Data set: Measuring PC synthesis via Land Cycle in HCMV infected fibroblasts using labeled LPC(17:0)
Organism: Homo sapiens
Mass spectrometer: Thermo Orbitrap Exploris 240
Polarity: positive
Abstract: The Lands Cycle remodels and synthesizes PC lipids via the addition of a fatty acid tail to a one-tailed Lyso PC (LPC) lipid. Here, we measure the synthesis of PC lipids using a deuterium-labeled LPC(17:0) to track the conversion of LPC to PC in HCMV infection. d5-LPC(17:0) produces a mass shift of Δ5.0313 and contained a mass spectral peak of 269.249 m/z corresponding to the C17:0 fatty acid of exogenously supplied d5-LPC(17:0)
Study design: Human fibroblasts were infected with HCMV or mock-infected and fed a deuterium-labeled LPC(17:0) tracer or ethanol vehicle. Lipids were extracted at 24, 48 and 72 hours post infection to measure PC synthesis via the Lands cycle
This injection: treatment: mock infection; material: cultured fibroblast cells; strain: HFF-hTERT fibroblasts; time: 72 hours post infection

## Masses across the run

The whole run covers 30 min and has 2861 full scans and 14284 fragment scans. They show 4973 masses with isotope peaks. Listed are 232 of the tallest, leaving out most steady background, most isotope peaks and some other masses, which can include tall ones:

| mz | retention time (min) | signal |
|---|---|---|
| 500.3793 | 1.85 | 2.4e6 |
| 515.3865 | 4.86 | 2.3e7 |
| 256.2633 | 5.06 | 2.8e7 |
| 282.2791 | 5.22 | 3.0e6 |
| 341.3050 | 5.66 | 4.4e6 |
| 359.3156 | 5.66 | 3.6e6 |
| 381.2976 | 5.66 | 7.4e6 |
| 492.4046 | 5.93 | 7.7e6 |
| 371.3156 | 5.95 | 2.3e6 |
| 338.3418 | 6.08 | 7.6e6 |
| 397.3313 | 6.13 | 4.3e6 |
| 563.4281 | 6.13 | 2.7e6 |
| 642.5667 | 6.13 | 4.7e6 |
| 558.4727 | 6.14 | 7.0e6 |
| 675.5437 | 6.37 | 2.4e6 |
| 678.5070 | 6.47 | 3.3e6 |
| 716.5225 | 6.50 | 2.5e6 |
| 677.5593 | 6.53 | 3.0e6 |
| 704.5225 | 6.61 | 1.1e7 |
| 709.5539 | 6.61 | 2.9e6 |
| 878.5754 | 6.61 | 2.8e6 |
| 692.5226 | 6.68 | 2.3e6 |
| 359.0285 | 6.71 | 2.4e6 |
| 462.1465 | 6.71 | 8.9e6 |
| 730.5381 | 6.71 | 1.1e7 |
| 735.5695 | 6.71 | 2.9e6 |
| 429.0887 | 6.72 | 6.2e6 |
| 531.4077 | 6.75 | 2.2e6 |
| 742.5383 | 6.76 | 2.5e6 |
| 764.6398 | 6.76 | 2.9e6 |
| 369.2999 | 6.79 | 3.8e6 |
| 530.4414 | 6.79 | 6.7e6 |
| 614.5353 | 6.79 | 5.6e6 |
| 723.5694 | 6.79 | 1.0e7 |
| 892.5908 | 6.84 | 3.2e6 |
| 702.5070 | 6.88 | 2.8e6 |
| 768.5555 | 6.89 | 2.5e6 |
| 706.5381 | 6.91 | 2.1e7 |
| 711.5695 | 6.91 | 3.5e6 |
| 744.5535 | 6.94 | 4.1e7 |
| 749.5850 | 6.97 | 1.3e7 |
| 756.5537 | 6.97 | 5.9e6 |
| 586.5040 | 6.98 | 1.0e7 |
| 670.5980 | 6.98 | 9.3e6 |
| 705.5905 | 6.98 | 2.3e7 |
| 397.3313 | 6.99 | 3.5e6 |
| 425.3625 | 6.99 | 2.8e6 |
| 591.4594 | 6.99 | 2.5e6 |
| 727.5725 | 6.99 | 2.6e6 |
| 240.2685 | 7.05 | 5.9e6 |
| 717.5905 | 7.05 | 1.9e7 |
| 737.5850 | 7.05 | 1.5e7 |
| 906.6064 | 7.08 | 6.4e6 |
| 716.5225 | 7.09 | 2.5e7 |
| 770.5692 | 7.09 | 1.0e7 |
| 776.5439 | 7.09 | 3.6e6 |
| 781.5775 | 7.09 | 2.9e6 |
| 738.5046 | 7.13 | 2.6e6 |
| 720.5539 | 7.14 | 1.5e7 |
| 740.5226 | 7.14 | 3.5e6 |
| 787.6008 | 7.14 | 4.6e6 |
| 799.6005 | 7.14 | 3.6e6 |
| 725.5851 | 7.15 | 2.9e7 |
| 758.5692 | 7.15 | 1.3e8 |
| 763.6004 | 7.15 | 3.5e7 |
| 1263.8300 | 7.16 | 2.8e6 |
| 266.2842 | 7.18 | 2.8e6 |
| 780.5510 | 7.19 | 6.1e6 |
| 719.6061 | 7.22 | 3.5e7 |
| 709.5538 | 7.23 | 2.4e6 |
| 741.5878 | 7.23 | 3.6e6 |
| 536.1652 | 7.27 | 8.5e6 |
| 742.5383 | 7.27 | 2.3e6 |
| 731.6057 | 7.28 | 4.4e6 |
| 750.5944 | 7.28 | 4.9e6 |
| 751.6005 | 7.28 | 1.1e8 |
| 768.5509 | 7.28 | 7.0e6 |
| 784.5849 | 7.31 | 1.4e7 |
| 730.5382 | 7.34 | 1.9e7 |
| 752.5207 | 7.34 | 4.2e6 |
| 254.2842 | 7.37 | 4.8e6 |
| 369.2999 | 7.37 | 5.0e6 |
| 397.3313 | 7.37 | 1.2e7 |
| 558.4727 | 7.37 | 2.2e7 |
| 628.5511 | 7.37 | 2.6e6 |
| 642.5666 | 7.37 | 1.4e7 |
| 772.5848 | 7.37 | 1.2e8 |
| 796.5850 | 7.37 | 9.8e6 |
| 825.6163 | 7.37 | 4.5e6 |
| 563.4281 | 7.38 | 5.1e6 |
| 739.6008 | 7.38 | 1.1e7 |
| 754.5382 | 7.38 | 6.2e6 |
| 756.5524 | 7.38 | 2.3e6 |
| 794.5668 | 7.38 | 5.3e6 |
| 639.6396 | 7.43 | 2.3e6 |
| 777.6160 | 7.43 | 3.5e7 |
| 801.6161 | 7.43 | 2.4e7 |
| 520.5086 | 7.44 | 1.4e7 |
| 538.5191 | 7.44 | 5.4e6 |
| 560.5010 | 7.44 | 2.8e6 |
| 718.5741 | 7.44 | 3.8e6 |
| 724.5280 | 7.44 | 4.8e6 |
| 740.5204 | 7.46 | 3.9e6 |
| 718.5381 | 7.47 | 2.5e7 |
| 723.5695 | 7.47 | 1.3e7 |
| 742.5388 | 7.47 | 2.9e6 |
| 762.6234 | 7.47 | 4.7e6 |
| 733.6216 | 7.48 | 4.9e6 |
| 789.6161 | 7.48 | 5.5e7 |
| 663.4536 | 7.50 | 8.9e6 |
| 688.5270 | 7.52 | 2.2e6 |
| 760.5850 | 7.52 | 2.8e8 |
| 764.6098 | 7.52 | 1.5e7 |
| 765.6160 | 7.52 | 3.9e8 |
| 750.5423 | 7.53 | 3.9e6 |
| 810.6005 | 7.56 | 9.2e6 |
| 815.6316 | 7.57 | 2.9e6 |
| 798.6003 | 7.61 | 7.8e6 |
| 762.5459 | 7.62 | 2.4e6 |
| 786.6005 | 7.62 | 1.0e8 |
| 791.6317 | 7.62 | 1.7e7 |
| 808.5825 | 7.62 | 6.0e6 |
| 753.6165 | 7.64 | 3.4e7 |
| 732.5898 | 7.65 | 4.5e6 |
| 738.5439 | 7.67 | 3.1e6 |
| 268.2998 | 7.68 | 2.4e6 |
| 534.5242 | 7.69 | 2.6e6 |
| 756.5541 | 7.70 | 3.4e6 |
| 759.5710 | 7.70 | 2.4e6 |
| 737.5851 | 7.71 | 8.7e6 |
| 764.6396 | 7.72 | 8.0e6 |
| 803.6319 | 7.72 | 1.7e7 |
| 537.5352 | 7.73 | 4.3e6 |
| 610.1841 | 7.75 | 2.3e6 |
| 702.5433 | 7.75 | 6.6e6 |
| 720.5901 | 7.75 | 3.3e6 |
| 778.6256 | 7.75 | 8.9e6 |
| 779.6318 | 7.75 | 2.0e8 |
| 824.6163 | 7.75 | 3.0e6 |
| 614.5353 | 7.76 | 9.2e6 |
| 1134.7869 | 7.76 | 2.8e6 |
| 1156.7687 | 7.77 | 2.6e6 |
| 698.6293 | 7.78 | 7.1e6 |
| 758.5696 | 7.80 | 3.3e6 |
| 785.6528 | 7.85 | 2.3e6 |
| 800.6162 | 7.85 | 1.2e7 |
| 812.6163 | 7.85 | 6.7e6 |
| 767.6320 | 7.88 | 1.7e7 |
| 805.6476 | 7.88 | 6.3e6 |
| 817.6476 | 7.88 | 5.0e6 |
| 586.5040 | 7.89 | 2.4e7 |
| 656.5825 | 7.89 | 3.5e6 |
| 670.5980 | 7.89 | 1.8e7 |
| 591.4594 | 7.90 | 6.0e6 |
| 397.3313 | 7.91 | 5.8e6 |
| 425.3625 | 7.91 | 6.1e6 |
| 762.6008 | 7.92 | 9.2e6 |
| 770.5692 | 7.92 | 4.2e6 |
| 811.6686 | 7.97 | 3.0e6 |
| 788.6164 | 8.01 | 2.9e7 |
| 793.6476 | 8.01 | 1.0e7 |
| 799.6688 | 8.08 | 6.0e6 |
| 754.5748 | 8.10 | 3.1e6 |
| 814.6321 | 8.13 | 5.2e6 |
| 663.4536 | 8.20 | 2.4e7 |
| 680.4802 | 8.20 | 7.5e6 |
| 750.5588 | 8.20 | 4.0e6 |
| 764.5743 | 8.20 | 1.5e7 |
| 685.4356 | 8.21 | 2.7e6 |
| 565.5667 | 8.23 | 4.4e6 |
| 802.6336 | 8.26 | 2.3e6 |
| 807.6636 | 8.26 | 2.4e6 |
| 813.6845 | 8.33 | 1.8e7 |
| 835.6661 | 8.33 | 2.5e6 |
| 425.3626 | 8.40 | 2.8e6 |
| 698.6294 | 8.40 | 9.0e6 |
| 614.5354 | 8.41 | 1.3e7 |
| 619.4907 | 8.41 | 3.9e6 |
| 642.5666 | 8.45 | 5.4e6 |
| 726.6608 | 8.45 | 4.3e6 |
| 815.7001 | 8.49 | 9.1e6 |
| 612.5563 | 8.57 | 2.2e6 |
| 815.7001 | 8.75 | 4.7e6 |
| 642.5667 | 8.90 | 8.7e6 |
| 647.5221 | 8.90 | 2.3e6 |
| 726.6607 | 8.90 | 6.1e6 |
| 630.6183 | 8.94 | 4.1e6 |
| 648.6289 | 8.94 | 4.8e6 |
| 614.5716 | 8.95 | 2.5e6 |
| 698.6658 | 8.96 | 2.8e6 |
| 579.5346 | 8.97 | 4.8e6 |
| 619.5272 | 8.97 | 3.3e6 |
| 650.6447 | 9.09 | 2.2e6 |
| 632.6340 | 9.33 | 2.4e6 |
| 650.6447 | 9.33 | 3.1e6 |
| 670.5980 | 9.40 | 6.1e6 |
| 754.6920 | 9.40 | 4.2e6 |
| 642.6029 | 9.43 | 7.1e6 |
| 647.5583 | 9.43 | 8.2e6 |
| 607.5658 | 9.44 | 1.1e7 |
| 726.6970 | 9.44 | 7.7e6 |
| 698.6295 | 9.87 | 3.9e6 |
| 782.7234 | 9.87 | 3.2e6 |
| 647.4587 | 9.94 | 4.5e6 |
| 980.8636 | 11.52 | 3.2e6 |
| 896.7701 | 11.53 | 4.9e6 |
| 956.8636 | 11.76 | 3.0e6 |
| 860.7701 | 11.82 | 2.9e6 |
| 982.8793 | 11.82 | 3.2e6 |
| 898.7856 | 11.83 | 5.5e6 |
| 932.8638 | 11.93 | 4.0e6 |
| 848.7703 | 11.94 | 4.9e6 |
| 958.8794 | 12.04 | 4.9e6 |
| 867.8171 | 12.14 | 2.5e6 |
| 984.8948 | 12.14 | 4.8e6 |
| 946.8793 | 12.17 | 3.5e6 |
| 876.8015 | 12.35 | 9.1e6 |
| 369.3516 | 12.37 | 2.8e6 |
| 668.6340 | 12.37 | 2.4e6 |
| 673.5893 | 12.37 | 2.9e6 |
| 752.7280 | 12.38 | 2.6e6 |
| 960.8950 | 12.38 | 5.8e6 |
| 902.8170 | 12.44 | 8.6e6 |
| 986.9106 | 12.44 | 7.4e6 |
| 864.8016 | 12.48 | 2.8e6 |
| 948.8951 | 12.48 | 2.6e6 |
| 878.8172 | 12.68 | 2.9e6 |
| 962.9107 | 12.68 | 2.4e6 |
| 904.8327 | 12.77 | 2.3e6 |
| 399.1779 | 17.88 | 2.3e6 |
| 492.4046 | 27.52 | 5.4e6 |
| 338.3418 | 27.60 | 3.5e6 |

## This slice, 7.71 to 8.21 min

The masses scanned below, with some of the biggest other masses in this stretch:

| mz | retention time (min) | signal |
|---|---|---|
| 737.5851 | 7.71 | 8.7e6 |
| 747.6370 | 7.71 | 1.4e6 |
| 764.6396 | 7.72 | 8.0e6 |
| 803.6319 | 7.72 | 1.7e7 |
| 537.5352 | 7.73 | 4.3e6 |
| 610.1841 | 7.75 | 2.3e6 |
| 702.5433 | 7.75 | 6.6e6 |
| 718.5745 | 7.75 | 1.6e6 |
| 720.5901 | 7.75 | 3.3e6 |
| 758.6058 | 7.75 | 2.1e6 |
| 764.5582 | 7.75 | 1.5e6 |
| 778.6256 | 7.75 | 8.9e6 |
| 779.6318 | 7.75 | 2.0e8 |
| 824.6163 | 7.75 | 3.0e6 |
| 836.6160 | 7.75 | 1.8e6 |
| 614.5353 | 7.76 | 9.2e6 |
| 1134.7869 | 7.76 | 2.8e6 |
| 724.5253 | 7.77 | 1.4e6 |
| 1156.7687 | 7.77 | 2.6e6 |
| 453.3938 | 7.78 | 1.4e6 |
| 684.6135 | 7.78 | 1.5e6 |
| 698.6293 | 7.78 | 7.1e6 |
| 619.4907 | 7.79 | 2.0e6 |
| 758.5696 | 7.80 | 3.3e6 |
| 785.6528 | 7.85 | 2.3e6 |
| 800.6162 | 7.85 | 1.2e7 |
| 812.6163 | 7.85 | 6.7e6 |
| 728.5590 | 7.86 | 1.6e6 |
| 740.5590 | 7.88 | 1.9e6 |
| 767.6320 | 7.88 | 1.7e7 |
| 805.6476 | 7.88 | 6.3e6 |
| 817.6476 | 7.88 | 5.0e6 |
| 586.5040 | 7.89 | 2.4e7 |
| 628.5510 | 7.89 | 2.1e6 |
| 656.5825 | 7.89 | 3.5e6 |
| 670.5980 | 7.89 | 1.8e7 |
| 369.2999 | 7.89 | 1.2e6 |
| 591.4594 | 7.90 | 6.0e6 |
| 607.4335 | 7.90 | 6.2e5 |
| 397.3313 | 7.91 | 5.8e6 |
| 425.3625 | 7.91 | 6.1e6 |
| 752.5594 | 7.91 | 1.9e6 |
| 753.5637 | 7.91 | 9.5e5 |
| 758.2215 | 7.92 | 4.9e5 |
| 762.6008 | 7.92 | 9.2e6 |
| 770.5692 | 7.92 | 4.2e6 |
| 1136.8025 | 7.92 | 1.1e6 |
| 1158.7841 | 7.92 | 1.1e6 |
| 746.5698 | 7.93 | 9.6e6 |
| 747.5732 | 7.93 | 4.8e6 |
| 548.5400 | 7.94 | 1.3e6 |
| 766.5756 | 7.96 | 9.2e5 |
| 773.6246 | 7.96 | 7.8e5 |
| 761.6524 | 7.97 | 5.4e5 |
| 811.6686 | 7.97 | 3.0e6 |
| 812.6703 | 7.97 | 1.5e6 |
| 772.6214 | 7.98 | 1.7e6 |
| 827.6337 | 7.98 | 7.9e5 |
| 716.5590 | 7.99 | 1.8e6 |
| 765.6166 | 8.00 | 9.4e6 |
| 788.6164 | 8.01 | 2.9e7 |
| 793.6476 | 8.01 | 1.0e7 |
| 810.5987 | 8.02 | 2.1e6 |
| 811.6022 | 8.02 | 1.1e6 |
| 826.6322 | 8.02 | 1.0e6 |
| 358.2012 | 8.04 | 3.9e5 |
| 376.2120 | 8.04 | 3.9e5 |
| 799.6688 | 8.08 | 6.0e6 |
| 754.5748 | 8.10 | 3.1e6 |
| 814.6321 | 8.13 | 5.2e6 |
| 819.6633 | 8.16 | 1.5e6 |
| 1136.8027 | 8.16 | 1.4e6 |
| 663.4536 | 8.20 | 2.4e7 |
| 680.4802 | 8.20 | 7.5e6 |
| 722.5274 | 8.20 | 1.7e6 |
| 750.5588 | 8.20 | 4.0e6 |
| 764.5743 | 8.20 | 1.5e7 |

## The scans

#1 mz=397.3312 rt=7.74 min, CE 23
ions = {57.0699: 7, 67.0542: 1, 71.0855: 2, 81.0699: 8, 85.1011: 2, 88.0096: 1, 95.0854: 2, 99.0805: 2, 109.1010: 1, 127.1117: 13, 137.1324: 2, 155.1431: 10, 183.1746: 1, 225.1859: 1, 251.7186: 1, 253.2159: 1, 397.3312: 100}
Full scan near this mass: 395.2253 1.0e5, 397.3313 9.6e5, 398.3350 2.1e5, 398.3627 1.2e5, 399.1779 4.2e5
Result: Fragment formulas: 155.1431 C10H19O+, 127.1117 C8H15O+. Composition C24H45O4+; not identified further. Estimated probability 0.99. Class: Fatty Acyls.

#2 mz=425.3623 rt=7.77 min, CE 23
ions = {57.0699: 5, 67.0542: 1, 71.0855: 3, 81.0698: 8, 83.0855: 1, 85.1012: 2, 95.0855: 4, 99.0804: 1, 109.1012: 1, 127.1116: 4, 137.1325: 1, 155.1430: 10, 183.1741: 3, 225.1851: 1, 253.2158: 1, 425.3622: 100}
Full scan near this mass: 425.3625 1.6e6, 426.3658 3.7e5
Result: Fragment formulas: 155.1430 C10H19O+, 81.0698 C6H9+. Composition C26H49O4+; not identified further. Possibly formed in the source. Estimated probability 1.00.

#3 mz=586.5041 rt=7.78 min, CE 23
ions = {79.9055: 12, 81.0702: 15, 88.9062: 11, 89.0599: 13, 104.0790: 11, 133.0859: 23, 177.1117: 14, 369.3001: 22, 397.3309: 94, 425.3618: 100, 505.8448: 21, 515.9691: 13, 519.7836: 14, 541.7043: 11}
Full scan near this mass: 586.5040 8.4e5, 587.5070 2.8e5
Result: Assigned product ions: 425.3618 C26H49O4+, 397.3309 C24H45O4+, 369.3001 C22H41O4+, 81.0702 C6H9+. Ion formula probably C34H68NO6+.

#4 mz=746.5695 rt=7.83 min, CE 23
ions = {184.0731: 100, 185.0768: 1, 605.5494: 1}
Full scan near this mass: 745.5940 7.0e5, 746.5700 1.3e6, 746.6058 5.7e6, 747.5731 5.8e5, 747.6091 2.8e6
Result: C41H81NO8P+; most likely C41H80NO8P as [M+H]+. No structure assigned. Estimated probability 0.96. Class: Glycerophospholipids.

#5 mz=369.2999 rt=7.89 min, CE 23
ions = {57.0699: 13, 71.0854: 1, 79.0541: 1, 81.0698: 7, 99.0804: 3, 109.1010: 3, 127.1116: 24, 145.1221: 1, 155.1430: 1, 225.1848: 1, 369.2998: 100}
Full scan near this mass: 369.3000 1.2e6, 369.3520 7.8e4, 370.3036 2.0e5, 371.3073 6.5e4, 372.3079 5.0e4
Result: Composition C22H41O4+; not identified further. Estimated probability 1.00. Class: Fatty Acyls. Possibly formed in the source.

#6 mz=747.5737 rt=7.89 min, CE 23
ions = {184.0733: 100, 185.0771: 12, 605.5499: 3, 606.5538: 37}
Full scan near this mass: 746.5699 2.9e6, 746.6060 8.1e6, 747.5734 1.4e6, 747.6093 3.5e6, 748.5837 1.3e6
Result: Losses from the precursor: C2H8NO4P to 606.5538. Composition C41H81NO8P+; not identified further. Estimated probability 0.98. Class: Glycerophospholipids. The selected precursor is its M+1 isotope peak. The spectrum may be mixed.

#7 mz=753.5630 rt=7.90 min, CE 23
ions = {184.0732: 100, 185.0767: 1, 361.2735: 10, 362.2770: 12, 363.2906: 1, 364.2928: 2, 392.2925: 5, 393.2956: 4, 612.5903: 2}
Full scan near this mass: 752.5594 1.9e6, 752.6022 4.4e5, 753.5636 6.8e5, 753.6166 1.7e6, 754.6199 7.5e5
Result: Composition C43H79NO7P+; not identified further. Estimated probability 0.98. Class: Glycerophospholipids. The selected precursor is its M+1 isotope peak. The spectrum may be mixed.

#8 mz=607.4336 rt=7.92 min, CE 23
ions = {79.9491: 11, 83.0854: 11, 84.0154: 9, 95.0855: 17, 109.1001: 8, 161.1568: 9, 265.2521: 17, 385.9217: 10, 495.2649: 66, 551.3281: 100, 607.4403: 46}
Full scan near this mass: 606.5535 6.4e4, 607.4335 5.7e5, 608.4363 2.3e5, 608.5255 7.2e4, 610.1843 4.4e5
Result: Comes out with scan 3, and the two masses fit one molecule, C34H64O6, as [M+NH4]+ there and [M+K]+ here. That would make the ion C34H64KO6+.

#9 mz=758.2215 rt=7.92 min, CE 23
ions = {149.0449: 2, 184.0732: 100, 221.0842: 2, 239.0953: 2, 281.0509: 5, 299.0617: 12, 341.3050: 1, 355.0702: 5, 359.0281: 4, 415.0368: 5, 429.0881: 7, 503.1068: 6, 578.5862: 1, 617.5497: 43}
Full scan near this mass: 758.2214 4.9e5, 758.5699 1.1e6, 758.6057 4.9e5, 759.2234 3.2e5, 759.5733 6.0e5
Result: Likely siloxane background ion. A better scan would help confirm this. Estimated probability 0.93. The spectrum may be mixed.

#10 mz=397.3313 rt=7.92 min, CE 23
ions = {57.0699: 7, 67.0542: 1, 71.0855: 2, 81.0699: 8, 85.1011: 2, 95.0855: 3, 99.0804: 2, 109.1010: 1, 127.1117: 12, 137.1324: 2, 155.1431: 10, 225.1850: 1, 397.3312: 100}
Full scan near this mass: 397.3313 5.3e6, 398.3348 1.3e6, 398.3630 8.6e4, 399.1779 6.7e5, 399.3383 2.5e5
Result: Appears at about the same time as scan 3, whose fragments include this mass, so it may be a piece broken off in the ion source. From this scan alone: Fragment formulas: 155.1431 C10H19O+, 127.1117 C8H15O+, 95.0855 C7H11+, 81.0699 C6H9+, 71.0855 C5H11+, 57.0699 C4H9+. Composition C24H45O4+; not identified further. Estimated probability 0.99. Class: Fatty Acyls. Possibly formed in the source.

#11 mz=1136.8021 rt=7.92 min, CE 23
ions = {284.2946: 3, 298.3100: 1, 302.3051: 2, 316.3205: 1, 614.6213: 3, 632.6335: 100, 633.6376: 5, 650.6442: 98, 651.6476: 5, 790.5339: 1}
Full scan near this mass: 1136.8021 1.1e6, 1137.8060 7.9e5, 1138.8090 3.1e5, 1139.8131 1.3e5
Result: Fragment formulas: 650.6442 C42H84NO3+, 632.6335 C42H82NO2+. [M+H]+ of C60H113NO18; a weak lead is iGb3Cer d18:0/24:1, CCCCCCCCC=CCCCCCCCCCCCCCC(=O)NC(COC1OC(CO)C(OC2OC(CO)C(O)C(OC3OC(CO)C(O)C(O)C3O)C2O)C(O)C1O)C(O)CCCCCCCCCCCCCCC or something close to it. Estimated probability 0.53.
Candidates for C60H113NO18 [M+H]+, with the chance of each:
- 0.35 iGb3Cer d18:0/24:1, CCCCCCCCC=CCCCCCCCCCCCCCC(=O)NC(COC1OC(CO)C(OC2OC(CO)C(O)C(OC3OC(CO)C(O)C(O)C3O)C2O)C(O)C1O)C(O)CCCCCCCCCCCCCCC
- 0.32 Gb3Cer d18:0/24:1, CCCCCCCCC=CCCCCCCCCCCCCCC(=O)NC(COC1OC(CO)C(OC2OC(CO)C(OC3OC(CO)C(O)C(O)C3O)C(O)C2O)C(O)C1O)C(O)CCCCCCCCCCCCCCC
- 0.33 other

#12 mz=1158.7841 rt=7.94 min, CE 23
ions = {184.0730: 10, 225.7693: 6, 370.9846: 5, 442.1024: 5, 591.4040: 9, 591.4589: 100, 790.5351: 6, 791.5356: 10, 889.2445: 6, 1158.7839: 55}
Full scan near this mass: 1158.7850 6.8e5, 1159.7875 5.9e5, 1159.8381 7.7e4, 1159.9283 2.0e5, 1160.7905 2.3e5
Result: Elutes with scan 11, and the two masses fit one molecule, C60H113NO18, as [M+H]+ there and [M+Na]+ here. That would make the ion C60H113NNaO18+.

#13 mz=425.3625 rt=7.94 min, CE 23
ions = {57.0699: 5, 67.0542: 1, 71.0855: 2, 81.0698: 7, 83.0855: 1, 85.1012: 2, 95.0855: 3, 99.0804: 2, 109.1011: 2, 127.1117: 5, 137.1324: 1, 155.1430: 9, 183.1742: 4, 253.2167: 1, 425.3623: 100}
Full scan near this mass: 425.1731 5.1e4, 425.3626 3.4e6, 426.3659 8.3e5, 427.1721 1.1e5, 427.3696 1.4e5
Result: Comes out with scan 3, which has this ion among its fragments, so it may be a piece formed before the scan. Without that clue: Fragments: 155.1430 C10H19O+, 81.0698 C6H9+. Composition C26H49O4+; not identified further. Possibly formed in the source. Estimated probability 1.00.

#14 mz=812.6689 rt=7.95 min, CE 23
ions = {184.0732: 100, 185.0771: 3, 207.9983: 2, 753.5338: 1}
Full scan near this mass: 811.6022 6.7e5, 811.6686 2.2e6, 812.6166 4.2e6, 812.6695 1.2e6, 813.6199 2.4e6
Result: Probably SM 42:3;O2, C47H91N2O6P, as [M+H]+. The selected precursor is its M+1 isotope peak. Estimated probability 0.87. The spectrum may be mixed.

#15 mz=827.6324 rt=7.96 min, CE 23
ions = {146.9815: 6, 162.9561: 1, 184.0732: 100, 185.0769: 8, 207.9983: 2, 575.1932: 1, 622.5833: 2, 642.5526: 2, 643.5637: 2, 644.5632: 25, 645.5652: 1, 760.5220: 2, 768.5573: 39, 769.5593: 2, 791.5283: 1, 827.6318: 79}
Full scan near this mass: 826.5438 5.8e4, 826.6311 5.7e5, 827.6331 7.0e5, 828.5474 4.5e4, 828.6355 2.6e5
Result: Losses from the precursor: C3H9N to 768.5573. Ion formula probably C47H89NO8P+.

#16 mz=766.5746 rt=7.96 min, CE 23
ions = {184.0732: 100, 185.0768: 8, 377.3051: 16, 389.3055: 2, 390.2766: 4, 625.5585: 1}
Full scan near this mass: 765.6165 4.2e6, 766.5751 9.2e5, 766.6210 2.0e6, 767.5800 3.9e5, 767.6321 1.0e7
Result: Assigned product ions: 390.2766 C20H41NO4P+, 377.3051 C24H41O3+, 184.0732 C5H15NO4P+. Composition C44H81NO7P+; not identified further. Estimated probability 0.95. Class: Glycerophospholipids.

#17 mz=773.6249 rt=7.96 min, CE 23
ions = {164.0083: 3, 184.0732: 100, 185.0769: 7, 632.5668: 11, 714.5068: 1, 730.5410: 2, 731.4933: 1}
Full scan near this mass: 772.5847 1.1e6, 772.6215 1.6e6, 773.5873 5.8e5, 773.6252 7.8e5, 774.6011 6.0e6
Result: Probably PC O-36:2, C44H86NO7P, as [M+H]+. The selected precursor is its M+1 isotope peak. Estimated probability 0.90.

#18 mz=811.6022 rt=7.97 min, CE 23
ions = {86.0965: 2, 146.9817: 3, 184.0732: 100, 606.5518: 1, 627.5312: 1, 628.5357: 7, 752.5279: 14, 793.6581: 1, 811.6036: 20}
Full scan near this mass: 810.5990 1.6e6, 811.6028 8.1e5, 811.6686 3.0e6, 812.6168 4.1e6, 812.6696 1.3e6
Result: Composition C44H86NNaO8P+; not identified further. The selected precursor is its M+1 isotope peak. Estimated probability 0.93. The spectrum may be mixed.

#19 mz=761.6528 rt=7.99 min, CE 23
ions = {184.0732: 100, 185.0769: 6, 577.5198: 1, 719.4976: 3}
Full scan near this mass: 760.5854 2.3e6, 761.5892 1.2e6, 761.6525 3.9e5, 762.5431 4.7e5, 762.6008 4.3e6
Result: C43H90N2O6P+; most likely C43H89N2O6P as [M+H]+. No structure assigned. Estimated probability 0.86. Class: Sphingolipids. The spectrum may be mixed.

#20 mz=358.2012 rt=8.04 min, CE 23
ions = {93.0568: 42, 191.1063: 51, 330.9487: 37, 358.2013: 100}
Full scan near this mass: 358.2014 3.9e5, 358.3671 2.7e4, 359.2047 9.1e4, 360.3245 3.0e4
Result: Composition C21H28NO4+; not identified further. Estimated probability 0.98.

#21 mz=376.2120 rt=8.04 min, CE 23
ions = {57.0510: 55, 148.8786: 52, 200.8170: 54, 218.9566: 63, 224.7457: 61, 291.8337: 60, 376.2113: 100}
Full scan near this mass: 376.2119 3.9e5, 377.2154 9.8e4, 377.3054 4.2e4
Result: Composition C21H30NO5+; not identified further. This ion alone may not settle the call. Some main peaks are unassigned, so the spectrum may be mixed.

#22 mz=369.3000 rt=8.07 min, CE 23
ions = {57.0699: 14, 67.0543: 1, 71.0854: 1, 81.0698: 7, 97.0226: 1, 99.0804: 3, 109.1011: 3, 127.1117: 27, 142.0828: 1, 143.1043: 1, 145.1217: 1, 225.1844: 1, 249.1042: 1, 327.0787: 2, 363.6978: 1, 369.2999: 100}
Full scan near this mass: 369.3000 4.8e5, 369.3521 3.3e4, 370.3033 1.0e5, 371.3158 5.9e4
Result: Fragments: 127.1117 C8H15O+, 109.1011 C8H13+, 81.0698 C6H9+, 57.0699 C4H9+. Composition C22H41O4+; not identified further. Estimated probability 1.00. Class: Fatty Acyls. Possibly formed in the source.

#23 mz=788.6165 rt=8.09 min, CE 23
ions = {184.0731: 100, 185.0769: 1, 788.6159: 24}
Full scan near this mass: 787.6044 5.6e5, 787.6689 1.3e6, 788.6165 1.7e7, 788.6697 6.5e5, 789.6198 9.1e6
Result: [M+H]+ of PC 36:1, C44H86NO8P. Estimated probability 0.95.

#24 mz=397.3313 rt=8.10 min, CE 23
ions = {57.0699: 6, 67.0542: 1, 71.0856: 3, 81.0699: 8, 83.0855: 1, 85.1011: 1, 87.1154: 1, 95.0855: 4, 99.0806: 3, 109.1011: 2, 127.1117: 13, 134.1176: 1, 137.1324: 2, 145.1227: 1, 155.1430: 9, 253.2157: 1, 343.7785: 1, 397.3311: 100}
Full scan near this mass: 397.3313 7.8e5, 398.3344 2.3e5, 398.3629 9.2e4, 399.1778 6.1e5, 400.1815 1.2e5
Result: This mass peaks at the same time as that of scan 3, whose fragments include this mass, so it may be a piece broken off in the ion source. Going by this scan only: Fragments: 155.1430 C10H19O+, 127.1117 C8H15O+, 81.0699 C6H9+. Composition C24H45O4+; not identified further. Estimated probability 0.99. Class: Fatty Acyls. Possibly formed in the source.

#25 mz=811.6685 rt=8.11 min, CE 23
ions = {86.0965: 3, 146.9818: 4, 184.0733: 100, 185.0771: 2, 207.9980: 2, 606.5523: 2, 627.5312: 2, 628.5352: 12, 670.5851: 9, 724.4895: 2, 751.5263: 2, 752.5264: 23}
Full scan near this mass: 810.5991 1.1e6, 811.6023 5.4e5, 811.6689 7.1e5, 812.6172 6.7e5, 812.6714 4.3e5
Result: [M+H]+ of SM 42:3;O2, C47H91N2O6P. Estimated probability 0.97.

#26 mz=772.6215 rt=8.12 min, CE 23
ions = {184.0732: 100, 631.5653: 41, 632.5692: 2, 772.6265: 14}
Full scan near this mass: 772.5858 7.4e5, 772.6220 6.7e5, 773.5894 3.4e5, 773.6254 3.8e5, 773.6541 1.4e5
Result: Fragments: 631.5653 C41H75O4+, 184.0732 C5H15NO4P+. [M+H]+ of PC O-36:2, C44H86NO7P. Estimated probability 0.99.

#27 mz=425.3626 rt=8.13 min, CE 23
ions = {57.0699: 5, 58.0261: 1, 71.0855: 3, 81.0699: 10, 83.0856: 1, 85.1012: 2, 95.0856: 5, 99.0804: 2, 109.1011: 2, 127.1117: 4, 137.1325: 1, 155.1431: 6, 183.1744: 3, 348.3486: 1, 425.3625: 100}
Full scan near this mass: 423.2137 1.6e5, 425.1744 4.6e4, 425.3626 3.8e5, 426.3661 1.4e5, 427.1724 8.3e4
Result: This mass peaks at the same time as that of scan 3, whose fragments include this mass, so it may be a piece broken off in the ion source. From this scan alone: Assigned ions: 155.1431 C10H19O+, 81.0699 C6H9+. Composition C26H49O4+; not identified further. Possibly formed in the source. Estimated probability 1.00.

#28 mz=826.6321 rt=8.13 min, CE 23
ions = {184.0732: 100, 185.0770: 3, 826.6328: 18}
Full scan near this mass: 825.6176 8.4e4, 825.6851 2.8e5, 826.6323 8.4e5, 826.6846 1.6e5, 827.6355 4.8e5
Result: C47H89NO8P+; most likely C47H88NO8P as [M+H]+. No structure assigned. Estimated probability 0.99. Class: Glycerophospholipids.

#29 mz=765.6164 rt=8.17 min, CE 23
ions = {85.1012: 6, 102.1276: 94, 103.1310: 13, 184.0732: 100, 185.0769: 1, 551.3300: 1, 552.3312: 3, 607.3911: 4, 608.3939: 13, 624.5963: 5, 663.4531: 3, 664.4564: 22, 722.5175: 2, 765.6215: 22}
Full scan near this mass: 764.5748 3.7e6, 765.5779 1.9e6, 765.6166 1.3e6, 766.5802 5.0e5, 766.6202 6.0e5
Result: No confident match or formula. The spectrum may be mixed.

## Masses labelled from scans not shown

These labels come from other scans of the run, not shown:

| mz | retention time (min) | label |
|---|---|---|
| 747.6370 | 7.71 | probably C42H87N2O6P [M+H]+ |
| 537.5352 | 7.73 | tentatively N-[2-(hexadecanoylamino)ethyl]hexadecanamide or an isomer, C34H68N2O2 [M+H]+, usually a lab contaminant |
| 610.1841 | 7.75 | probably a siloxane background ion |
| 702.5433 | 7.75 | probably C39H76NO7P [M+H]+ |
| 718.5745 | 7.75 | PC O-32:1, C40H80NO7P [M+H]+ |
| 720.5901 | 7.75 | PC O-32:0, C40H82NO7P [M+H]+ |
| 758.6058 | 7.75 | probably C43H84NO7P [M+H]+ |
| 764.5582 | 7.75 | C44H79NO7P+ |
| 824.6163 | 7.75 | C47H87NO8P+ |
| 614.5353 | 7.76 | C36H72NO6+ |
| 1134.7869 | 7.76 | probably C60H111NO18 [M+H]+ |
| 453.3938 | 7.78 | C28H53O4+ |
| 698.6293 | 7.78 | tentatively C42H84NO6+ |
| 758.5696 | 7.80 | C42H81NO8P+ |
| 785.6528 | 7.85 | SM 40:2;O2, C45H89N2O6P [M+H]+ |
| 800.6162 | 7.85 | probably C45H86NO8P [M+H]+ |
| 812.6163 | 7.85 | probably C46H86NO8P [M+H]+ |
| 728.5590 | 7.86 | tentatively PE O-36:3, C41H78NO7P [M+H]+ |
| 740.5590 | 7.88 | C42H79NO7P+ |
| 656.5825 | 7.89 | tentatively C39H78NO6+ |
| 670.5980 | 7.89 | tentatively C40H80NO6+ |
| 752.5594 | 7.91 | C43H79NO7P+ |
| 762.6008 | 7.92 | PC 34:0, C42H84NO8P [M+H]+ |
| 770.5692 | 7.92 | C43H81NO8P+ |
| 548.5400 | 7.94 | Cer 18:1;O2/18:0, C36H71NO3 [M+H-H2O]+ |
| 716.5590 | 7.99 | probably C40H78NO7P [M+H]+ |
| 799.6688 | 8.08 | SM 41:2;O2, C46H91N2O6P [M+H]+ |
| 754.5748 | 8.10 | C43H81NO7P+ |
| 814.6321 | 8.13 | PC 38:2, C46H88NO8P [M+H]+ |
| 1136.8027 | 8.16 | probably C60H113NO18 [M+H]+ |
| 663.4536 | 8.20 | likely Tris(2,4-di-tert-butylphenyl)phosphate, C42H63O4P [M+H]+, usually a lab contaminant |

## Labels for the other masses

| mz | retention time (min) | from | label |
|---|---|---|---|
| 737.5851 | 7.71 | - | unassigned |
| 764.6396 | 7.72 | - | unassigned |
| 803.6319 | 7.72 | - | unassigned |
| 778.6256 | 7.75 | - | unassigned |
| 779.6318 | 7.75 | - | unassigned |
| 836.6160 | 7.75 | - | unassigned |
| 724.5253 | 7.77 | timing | probably [M+Na]+ of the molecule that gives 702.5433 (C39H76NO7P) |
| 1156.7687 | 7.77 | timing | probably [M+Na]+ of the molecule that gives 1134.7869 (C60H111NO18) |
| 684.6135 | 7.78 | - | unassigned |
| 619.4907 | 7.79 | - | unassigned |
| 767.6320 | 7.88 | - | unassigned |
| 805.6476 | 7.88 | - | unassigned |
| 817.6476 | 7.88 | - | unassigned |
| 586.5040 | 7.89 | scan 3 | tentatively C34H68NO6+, which with 591.4594, 607.4335, 397.3313 and 425.3625 fits [M+NH4]+ of C34H64O6 |
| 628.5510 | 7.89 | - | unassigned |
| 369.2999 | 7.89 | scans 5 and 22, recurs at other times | C22H41O4+ (perhaps background, or a peak's tail) |
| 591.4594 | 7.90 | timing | probably [M+Na]+ of the molecule that gives 586.5040 (tentatively C34H64O6) |
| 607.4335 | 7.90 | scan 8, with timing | probably [M+K]+ of the molecule that gives 586.5040 (tentatively C34H64O6) |
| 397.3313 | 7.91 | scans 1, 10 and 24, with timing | C24H45O4+, probably an in-source fragment of the molecule that gives 586.5040 (tentatively C34H64O6) |
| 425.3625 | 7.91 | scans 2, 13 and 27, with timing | C26H49O4+, probably an in-source fragment of the molecule that gives 586.5040 (tentatively C34H64O6) |
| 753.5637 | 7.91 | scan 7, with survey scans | probably an isotope peak of 752.5594 |
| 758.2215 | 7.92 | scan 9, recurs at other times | probably a siloxane background ion (perhaps background, or a peak's tail) |
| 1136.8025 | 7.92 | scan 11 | tentatively iGb3Cer d18:0/24:1 or an isomer, C60H113NO18 [M+H]+ |
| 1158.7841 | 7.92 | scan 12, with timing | probably [M+Na]+ of the molecule that gives 1136.8025 (tentatively iGb3Cer d18:0/24:1 or an isomer) |
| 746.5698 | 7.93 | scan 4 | probably C41H80NO8P [M+H]+ |
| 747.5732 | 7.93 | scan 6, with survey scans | probably an isotope peak of 746.5698 |
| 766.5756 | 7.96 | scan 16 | C44H81NO7P+ |
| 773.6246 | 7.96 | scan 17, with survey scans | probably an isotope peak of 772.6214 |
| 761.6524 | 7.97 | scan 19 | probably C43H89N2O6P [M+H]+ (the spectrum may be mixed) |
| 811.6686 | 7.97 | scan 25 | SM 42:3;O2, C47H91N2O6P [M+H]+ |
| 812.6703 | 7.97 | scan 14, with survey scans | probably an isotope peak of 811.6686 |
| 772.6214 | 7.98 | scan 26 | PC O-36:2, C44H86NO7P [M+H]+ |
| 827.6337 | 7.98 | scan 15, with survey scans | probably an isotope peak of 826.6322 |
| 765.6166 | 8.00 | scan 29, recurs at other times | unassigned (perhaps background, or a peak's tail) |
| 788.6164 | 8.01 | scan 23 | PC 36:1, C44H86NO8P [M+H]+ |
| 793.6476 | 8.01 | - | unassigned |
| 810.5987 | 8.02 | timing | probably [M+Na]+ of the molecule that gives 788.6164 (PC 36:1) |
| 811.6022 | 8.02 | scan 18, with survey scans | probably an isotope peak of 810.5987 |
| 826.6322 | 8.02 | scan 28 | probably C47H88NO8P [M+H]+ |
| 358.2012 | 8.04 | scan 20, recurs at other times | C21H28NO4+ (perhaps background, or a peak's tail) |
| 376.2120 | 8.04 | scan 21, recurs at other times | probably C21H30NO5+ (the spectrum may be mixed) (perhaps background, or a peak's tail) |
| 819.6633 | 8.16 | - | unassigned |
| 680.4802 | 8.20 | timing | probably [M+NH4]+ of the molecule that gives 663.4536 (likely Tris(2,4-di-tert-butylphenyl)phosphate), usually a lab contaminant |
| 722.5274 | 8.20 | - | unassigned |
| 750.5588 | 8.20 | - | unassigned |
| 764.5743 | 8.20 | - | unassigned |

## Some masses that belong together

- At 7.75 min, 2 masses probably come from one molecule, C39H76NO7P: 702.5433 [M+H]+ and 724.5253 [M+Na]+.
- At 7.76 min, 2 masses probably come from one molecule, C60H111NO18: 1134.7869 [M+H]+ and 1156.7687 [M+Na]+.
- At 7.89 min, 5 masses probably come from one molecule, C34H64O6: 586.5040 [M+NH4]+, 591.4594 [M+Na]+, 607.4335 [M+K]+, 397.3313 fragment and 425.3625 fragment.
- At 7.92 min, 2 masses probably come from one molecule, tentatively iGb3Cer d18:0/24:1 or an isomer (C60H113NO18): 1136.8025 [M+H]+ and 1158.7841 [M+Na]+.
- At 8.01 min, 2 masses probably come from one molecule, PC 36:1 (C44H86NO8P): 788.6164 [M+H]+ and 810.5987 [M+Na]+.
- At 8.20 min, 2 masses probably come from one molecule, likely Tris(2,4-di-tert-butylphenyl)phosphate (C42H63O4P), usually a lab contaminant: 663.4536 [M+H]+ and 680.4802 [M+NH4]+.